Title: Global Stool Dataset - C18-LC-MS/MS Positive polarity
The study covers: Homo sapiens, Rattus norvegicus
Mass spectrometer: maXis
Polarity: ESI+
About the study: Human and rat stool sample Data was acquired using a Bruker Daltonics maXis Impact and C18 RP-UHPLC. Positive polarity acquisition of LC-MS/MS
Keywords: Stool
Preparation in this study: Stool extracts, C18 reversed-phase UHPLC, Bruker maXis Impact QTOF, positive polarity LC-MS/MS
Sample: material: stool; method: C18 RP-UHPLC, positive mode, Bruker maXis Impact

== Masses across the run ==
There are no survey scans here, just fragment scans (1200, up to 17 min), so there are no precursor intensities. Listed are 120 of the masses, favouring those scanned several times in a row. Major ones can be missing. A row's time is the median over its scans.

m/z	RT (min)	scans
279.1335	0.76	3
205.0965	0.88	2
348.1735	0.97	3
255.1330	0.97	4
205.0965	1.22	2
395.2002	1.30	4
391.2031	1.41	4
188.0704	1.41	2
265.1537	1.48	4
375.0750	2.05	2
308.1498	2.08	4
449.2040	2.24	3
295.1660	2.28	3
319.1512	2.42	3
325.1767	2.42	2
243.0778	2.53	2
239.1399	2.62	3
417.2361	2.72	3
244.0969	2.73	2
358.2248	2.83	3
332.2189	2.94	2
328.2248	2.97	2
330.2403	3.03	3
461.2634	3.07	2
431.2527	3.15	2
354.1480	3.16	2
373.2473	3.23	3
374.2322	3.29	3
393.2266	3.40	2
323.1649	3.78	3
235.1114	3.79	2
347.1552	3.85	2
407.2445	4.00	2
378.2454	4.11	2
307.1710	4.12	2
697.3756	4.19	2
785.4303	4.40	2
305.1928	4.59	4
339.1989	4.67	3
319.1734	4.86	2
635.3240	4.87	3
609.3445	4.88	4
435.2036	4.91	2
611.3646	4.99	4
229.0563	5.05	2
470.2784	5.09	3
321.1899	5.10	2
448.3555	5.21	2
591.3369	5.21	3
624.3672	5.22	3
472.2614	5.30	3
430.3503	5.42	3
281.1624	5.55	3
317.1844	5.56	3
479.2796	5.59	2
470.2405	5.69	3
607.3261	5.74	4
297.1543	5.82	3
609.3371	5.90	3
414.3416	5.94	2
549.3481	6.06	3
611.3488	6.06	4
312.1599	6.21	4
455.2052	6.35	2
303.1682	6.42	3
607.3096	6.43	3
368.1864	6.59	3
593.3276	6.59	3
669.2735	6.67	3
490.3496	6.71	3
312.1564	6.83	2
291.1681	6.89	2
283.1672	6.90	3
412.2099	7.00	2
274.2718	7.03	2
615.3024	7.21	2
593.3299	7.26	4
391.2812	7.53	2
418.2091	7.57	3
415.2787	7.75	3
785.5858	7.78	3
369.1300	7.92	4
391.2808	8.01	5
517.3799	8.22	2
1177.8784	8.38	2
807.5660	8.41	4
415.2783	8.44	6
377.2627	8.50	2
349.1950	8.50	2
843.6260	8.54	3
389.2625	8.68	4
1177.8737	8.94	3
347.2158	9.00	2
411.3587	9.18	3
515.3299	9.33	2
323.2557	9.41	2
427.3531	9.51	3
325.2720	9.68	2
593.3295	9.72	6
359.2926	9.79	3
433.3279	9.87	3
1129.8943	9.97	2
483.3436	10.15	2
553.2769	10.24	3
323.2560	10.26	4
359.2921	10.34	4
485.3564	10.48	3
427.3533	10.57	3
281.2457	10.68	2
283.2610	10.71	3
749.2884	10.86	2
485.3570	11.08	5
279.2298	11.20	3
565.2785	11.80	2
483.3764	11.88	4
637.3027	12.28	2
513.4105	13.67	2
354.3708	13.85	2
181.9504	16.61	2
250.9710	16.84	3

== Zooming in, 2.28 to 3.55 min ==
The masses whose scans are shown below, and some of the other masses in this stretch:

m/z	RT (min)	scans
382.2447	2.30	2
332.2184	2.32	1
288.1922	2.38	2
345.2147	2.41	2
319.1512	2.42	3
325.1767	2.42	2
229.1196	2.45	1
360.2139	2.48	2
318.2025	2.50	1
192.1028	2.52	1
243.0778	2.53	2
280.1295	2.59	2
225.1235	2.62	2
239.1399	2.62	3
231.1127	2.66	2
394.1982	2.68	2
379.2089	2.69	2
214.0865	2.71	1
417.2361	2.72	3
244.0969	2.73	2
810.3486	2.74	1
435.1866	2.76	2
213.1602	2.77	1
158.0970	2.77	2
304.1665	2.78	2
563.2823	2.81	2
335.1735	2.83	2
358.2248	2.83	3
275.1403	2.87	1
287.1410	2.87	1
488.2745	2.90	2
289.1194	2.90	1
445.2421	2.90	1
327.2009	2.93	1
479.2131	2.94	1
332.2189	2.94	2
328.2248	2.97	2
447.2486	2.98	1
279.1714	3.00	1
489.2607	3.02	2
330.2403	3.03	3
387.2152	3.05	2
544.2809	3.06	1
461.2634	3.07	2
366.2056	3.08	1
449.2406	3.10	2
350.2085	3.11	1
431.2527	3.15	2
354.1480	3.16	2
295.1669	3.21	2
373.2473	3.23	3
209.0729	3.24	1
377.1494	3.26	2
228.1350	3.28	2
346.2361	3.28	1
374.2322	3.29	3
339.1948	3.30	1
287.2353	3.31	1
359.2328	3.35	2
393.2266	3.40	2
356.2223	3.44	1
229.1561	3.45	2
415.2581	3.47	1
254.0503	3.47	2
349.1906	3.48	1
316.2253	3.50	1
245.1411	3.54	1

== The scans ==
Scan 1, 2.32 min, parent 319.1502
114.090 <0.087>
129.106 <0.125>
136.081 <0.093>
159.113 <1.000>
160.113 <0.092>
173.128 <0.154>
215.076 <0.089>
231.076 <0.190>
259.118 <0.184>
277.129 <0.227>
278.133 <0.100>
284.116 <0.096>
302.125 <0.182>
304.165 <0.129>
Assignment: Ion formula probably C14H19N6O3+. A better scan would help confirm this.

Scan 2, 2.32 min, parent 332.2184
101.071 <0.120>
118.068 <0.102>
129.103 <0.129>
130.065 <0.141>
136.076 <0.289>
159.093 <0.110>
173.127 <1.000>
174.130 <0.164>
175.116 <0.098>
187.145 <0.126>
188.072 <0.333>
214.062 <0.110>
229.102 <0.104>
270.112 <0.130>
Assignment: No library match. Formula: undetermined. Low-mass fragments fit 101.071 C4H9N2O+.

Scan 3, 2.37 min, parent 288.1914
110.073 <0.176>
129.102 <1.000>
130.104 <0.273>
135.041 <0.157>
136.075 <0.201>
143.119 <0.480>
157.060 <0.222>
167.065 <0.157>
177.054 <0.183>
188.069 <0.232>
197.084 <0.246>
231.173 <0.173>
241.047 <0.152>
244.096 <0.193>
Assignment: Ion formula probably C13H26N3O4+. A better scan would help confirm this. Much of the strong signal is not assigned to this ion.

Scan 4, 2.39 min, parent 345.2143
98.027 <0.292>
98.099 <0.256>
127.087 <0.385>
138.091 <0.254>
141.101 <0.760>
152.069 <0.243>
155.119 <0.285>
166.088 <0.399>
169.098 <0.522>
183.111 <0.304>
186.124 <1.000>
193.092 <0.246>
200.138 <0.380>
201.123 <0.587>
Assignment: Ion formula probably C20H29N2O3+.

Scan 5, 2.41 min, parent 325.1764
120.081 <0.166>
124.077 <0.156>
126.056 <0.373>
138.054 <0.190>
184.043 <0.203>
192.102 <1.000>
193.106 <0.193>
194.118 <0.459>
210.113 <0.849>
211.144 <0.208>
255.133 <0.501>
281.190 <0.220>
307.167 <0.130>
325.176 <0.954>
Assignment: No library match. Formula: undetermined. Losses from the precursor: H2O to 307.167. Low-mass fragments fit 120.081 C8H10N+. Commonly read as 120.081 (phenylalanine immonium), though other structures fit.

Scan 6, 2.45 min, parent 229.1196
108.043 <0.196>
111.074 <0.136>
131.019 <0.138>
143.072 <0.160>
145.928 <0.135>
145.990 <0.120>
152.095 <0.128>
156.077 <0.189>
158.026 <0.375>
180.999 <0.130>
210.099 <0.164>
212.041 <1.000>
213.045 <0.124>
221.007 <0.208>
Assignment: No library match. Formula: undetermined.

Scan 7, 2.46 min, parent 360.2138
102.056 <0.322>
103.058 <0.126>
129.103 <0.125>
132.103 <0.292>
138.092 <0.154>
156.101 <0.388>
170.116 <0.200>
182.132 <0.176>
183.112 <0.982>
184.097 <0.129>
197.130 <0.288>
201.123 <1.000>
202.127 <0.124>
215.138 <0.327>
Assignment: Ion formula probably C21H30NO4+. Much of the strong signal is not assigned to this ion.

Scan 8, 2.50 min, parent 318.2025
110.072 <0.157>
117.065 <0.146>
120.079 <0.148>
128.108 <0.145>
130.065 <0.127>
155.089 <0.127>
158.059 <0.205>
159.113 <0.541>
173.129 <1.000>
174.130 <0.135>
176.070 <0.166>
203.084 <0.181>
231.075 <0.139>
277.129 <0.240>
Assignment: Ion formula probably C19H28NO3+. A better scan would help confirm this. Much of the strong signal is not assigned to this ion.

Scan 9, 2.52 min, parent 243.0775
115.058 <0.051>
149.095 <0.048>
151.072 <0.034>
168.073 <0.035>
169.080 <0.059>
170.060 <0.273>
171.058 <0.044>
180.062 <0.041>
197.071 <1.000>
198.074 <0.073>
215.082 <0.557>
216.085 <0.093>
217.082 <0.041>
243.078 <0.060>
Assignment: Likely calcium adduct ion: CaC10H16N2ONa+.

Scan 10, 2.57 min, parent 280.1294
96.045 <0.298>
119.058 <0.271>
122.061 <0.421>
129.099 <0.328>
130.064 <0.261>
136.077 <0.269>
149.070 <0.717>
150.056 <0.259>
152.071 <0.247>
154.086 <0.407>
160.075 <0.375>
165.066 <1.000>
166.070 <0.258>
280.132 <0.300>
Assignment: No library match. Formula: undetermined. Low-mass fragments fit 154.086 C8H12NO2+, 130.064 C9H8N+. Commonly read as 130.064 (indole methylene), though other structures fit.

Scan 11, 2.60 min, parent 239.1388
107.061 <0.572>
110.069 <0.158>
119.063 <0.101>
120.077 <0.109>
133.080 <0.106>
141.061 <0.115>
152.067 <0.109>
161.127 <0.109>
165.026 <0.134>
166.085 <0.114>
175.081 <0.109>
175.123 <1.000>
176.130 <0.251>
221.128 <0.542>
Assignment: Ion formula probably C12H19N2O3+. A better scan would help confirm this.

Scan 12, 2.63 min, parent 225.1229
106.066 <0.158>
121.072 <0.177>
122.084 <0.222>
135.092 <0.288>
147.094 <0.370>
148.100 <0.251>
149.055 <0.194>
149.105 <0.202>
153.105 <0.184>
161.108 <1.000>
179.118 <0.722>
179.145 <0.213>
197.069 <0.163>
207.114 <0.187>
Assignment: Ion formula probably C11H17N2O3+. A better scan would help confirm this. Much of the strong signal is not assigned to this ion.

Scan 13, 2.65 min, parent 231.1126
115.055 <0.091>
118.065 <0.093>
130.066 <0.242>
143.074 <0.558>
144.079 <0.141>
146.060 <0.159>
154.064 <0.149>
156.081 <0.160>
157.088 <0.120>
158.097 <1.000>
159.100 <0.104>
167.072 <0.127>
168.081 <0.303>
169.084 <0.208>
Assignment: Composition C13H15N2O2+; not identified further. A better scan would help confirm this.

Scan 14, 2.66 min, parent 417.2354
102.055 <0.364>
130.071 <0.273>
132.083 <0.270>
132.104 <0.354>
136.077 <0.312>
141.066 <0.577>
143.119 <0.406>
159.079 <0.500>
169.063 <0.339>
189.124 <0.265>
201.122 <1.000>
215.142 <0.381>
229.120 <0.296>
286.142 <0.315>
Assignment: Ion formula probably C23H33N2O5+.
Assigned peaks: m/z 286.142 C17H20NO3+; m/z 229.120 C15H17O2+; m/z 215.142 C15H19O+; m/z 201.122 C9H17N2O3+; m/z 169.063 C12H9O+; m/z 159.079 C11H11O+; m/z 141.066 C6H9N2O2+

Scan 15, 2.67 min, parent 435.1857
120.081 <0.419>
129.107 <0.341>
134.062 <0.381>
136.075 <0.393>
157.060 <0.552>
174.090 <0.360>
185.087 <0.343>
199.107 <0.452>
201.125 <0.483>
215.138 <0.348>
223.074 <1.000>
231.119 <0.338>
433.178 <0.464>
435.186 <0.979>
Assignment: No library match. Formula: undetermined. Low-mass fragments fit 136.075 C8H10NO+. Commonly read as 136.075 (tyrosine immonium), though other structures fit.

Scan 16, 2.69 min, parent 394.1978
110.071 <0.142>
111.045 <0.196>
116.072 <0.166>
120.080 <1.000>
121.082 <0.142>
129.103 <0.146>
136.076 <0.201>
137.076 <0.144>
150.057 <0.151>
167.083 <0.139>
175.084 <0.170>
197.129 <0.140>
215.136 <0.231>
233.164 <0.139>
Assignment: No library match. Formula: undetermined. Low-mass fragments fit 120.080 C8H10N+. Commonly read as 120.080 (phenylalanine immonium), though other structures fit.

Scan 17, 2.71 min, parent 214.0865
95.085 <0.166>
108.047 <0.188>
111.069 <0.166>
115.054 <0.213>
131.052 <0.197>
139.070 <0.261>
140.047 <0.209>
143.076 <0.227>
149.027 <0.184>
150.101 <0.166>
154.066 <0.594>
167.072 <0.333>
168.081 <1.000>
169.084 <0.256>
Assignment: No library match. Formula: undetermined. Losses from the precursor: CH2O2 to 168.081, C2H4O2 to 154.066. Low-mass fragments fit 115.054 C9H7+.

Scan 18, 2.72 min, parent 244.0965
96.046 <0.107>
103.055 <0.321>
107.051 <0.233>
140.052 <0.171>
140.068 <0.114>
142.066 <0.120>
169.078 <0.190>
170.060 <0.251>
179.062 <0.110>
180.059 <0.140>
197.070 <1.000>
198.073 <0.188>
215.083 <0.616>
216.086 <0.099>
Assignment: Ion formula probably C14H14NO3+. A better scan would help confirm this. Much of the strong signal is not assigned to this ion.

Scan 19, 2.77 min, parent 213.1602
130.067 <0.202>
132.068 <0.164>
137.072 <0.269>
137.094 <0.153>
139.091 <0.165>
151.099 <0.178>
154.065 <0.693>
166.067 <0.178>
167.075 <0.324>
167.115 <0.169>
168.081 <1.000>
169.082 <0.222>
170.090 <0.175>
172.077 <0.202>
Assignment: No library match. Formula: undetermined.

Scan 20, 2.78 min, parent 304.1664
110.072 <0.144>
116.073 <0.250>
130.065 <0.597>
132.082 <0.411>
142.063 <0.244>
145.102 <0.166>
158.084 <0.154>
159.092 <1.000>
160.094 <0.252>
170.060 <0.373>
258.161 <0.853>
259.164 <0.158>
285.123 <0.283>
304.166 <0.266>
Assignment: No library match. Formula: undetermined. Losses from the precursor: CH2O2 to 258.161. Low-mass fragments fit 142.063 C10H8N+, 130.065 C9H8N+. Commonly read as 130.065 (indole methylene), though other structures fit.

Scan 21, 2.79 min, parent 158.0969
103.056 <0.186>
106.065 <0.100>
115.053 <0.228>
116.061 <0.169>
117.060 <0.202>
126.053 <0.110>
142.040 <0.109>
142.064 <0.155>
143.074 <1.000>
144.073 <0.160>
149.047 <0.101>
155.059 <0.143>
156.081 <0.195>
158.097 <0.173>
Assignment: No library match. Formula: undetermined. Low-mass fragments fit 142.064 C10H8N+, 115.053 C9H7+, 106.065 C7H8N+.

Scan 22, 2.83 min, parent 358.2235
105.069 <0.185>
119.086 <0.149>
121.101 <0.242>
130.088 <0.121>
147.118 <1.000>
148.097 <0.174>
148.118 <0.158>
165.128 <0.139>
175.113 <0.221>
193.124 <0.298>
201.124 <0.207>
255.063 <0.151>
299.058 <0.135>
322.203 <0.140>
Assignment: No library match. Formula: undetermined. Losses from the precursor: 2 H2O to 322.203. Low-mass fragments fit 121.101 C9H13+, 105.069 C8H9+.

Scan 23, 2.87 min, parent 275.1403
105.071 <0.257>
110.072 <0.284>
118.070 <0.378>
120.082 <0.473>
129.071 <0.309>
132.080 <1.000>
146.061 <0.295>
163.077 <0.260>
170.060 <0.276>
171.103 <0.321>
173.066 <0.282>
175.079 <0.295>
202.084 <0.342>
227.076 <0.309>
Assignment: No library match. Formula: undetermined. Low-mass fragments fit 132.080 C9H10N+.

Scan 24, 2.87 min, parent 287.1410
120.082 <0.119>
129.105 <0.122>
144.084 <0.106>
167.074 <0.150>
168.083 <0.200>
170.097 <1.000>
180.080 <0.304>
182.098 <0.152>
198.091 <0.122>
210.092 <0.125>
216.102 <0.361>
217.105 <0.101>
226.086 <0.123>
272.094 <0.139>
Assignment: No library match. Formula: undetermined.

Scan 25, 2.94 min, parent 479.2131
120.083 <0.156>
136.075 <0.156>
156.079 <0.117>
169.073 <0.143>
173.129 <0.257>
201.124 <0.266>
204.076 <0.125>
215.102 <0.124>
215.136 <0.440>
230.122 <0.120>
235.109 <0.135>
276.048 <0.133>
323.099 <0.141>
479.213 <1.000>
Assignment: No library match. Formula: undetermined. Low-mass fragments fit 156.079 C11H10N+, 136.075 C8H10NO+. Commonly read as 136.075 (tyrosine immonium), though other structures fit.

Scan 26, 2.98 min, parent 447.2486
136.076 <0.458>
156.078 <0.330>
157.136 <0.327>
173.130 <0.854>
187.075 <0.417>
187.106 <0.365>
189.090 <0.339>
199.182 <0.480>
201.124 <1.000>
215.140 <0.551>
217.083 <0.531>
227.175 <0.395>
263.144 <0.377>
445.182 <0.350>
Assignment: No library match. Formula: undetermined.

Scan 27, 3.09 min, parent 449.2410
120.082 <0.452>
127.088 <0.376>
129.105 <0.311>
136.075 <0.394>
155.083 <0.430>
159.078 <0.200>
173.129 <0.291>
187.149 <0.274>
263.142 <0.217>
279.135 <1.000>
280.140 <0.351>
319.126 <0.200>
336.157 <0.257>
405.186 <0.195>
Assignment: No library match. Formula: undetermined.

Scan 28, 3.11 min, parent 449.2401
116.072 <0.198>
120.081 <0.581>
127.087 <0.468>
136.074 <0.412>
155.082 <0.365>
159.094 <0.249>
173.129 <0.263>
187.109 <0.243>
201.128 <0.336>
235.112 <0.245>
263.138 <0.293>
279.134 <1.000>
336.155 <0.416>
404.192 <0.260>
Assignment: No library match. Formula: undetermined.

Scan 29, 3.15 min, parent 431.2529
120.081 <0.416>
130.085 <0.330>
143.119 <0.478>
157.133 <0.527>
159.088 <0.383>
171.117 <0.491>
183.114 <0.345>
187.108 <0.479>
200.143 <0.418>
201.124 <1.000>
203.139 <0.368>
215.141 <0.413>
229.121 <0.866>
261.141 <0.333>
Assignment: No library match. Formula: undetermined. Low-mass fragments fit 157.133 C8H17N2O+, 120.081 C8H10N+. Commonly read as 120.081 (phenylalanine immonium), though other structures fit.

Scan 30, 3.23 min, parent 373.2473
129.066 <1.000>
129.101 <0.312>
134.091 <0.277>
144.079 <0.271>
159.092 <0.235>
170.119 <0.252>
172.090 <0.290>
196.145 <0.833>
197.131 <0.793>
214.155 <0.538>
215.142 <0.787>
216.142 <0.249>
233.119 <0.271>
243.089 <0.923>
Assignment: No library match. Formula: undetermined. Low-mass fragments fit 144.079 C10H10N+.

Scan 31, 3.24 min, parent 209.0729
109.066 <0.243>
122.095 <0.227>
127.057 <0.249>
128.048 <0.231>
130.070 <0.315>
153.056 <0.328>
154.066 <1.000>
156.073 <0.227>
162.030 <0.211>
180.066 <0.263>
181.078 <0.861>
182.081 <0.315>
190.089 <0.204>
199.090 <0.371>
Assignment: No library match. Formula: undetermined. Losses from the precursor: CO to 181.078. Low-mass fragments fit 122.095 C8H12N+.

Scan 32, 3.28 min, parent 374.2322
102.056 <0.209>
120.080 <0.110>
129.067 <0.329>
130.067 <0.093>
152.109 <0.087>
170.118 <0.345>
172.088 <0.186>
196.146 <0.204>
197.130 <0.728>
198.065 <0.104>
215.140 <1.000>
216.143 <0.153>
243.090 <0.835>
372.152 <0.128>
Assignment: Ion formula probably C22H32NO4+. A better scan would help confirm this.

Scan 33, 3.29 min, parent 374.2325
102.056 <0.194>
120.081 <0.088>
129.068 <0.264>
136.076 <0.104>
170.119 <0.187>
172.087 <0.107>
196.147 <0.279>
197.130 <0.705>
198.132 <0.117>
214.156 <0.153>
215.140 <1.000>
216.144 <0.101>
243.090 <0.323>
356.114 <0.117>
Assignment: Ion formula probably C22H32NO4+. A better scan would help confirm this.
Assigned peaks: m/z 215.140 C15H19O+; m/z 197.130 C15H17+; m/z 172.087 C12H12O+•; m/z 120.081 C8H10N+

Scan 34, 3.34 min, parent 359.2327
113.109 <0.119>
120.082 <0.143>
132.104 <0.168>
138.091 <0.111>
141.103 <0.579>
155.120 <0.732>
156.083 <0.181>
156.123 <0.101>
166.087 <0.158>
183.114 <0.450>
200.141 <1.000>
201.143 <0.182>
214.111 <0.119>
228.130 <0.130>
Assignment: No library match. Formula: undetermined. Low-mass fragments fit 138.091 C8H12NO+.

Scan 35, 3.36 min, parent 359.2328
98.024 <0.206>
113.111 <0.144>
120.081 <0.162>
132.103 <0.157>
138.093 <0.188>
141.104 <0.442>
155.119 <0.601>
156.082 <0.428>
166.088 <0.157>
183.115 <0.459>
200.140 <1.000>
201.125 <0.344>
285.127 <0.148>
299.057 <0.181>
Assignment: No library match. Formula: undetermined. Low-mass fragments fit 98.024 C4H4NO2+.

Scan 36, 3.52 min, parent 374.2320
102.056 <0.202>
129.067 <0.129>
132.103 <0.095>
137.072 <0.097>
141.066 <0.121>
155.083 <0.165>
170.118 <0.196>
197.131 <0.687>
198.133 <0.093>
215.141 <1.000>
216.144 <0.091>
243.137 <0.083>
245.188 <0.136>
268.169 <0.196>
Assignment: Ion formula probably C22H32NO4+. A better scan would help confirm this.
Assigned peaks: m/z 268.169 C18H22NO+; m/z 245.188 C17H25O+; m/z 243.137 C16H19O2+; m/z 215.141 C15H19O+; m/z 197.131 C15H17+

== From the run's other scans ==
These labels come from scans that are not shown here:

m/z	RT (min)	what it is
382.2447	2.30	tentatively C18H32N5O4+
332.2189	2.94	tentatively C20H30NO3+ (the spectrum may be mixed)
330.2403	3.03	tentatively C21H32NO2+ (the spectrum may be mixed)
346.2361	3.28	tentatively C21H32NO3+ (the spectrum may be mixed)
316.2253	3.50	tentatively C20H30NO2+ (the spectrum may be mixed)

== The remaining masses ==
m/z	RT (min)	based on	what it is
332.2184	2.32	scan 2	unknown
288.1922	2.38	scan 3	tentatively C13H26N3O4+ (the spectrum may be mixed)
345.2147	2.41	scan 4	tentatively C20H29N2O3+
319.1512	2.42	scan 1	tentatively C14H19N6O3+
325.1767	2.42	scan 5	unknown
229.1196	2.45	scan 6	unknown
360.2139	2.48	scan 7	tentatively C21H30NO4+ (the spectrum may be mixed)
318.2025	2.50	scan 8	tentatively C19H28NO3+ (the spectrum may be mixed)
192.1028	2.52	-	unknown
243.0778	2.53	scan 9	probably a calcium adduct ion
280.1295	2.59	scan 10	unknown
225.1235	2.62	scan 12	tentatively C11H17N2O3+ (the spectrum may be mixed)
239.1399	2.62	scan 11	tentatively C12H19N2O3+
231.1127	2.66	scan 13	probably C13H15N2O2+
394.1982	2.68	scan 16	unknown
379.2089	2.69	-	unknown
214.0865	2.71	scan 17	unknown
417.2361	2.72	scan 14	tentatively C23H33N2O5+
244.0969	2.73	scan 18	tentatively C14H14NO3+ (the spectrum may be mixed)
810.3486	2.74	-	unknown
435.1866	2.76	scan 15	unknown
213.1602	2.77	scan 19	unknown
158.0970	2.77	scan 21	unknown
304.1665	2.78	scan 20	unknown
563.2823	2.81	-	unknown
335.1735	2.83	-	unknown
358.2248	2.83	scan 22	unknown
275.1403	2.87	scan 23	unknown
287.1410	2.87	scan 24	unknown
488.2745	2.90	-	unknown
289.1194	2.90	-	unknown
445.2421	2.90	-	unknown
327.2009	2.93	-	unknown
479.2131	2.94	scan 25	unknown
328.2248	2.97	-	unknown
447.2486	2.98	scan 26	unknown
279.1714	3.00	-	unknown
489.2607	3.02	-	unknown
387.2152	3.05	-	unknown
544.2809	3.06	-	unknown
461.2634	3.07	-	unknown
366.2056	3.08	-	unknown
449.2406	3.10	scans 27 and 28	unknown
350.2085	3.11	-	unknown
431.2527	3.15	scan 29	unknown
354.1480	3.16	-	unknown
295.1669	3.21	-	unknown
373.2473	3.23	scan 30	unknown
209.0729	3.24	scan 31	unknown
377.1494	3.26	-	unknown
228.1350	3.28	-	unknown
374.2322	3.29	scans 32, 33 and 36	tentatively C22H32NO4+
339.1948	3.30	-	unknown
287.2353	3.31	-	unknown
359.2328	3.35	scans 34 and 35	unknown
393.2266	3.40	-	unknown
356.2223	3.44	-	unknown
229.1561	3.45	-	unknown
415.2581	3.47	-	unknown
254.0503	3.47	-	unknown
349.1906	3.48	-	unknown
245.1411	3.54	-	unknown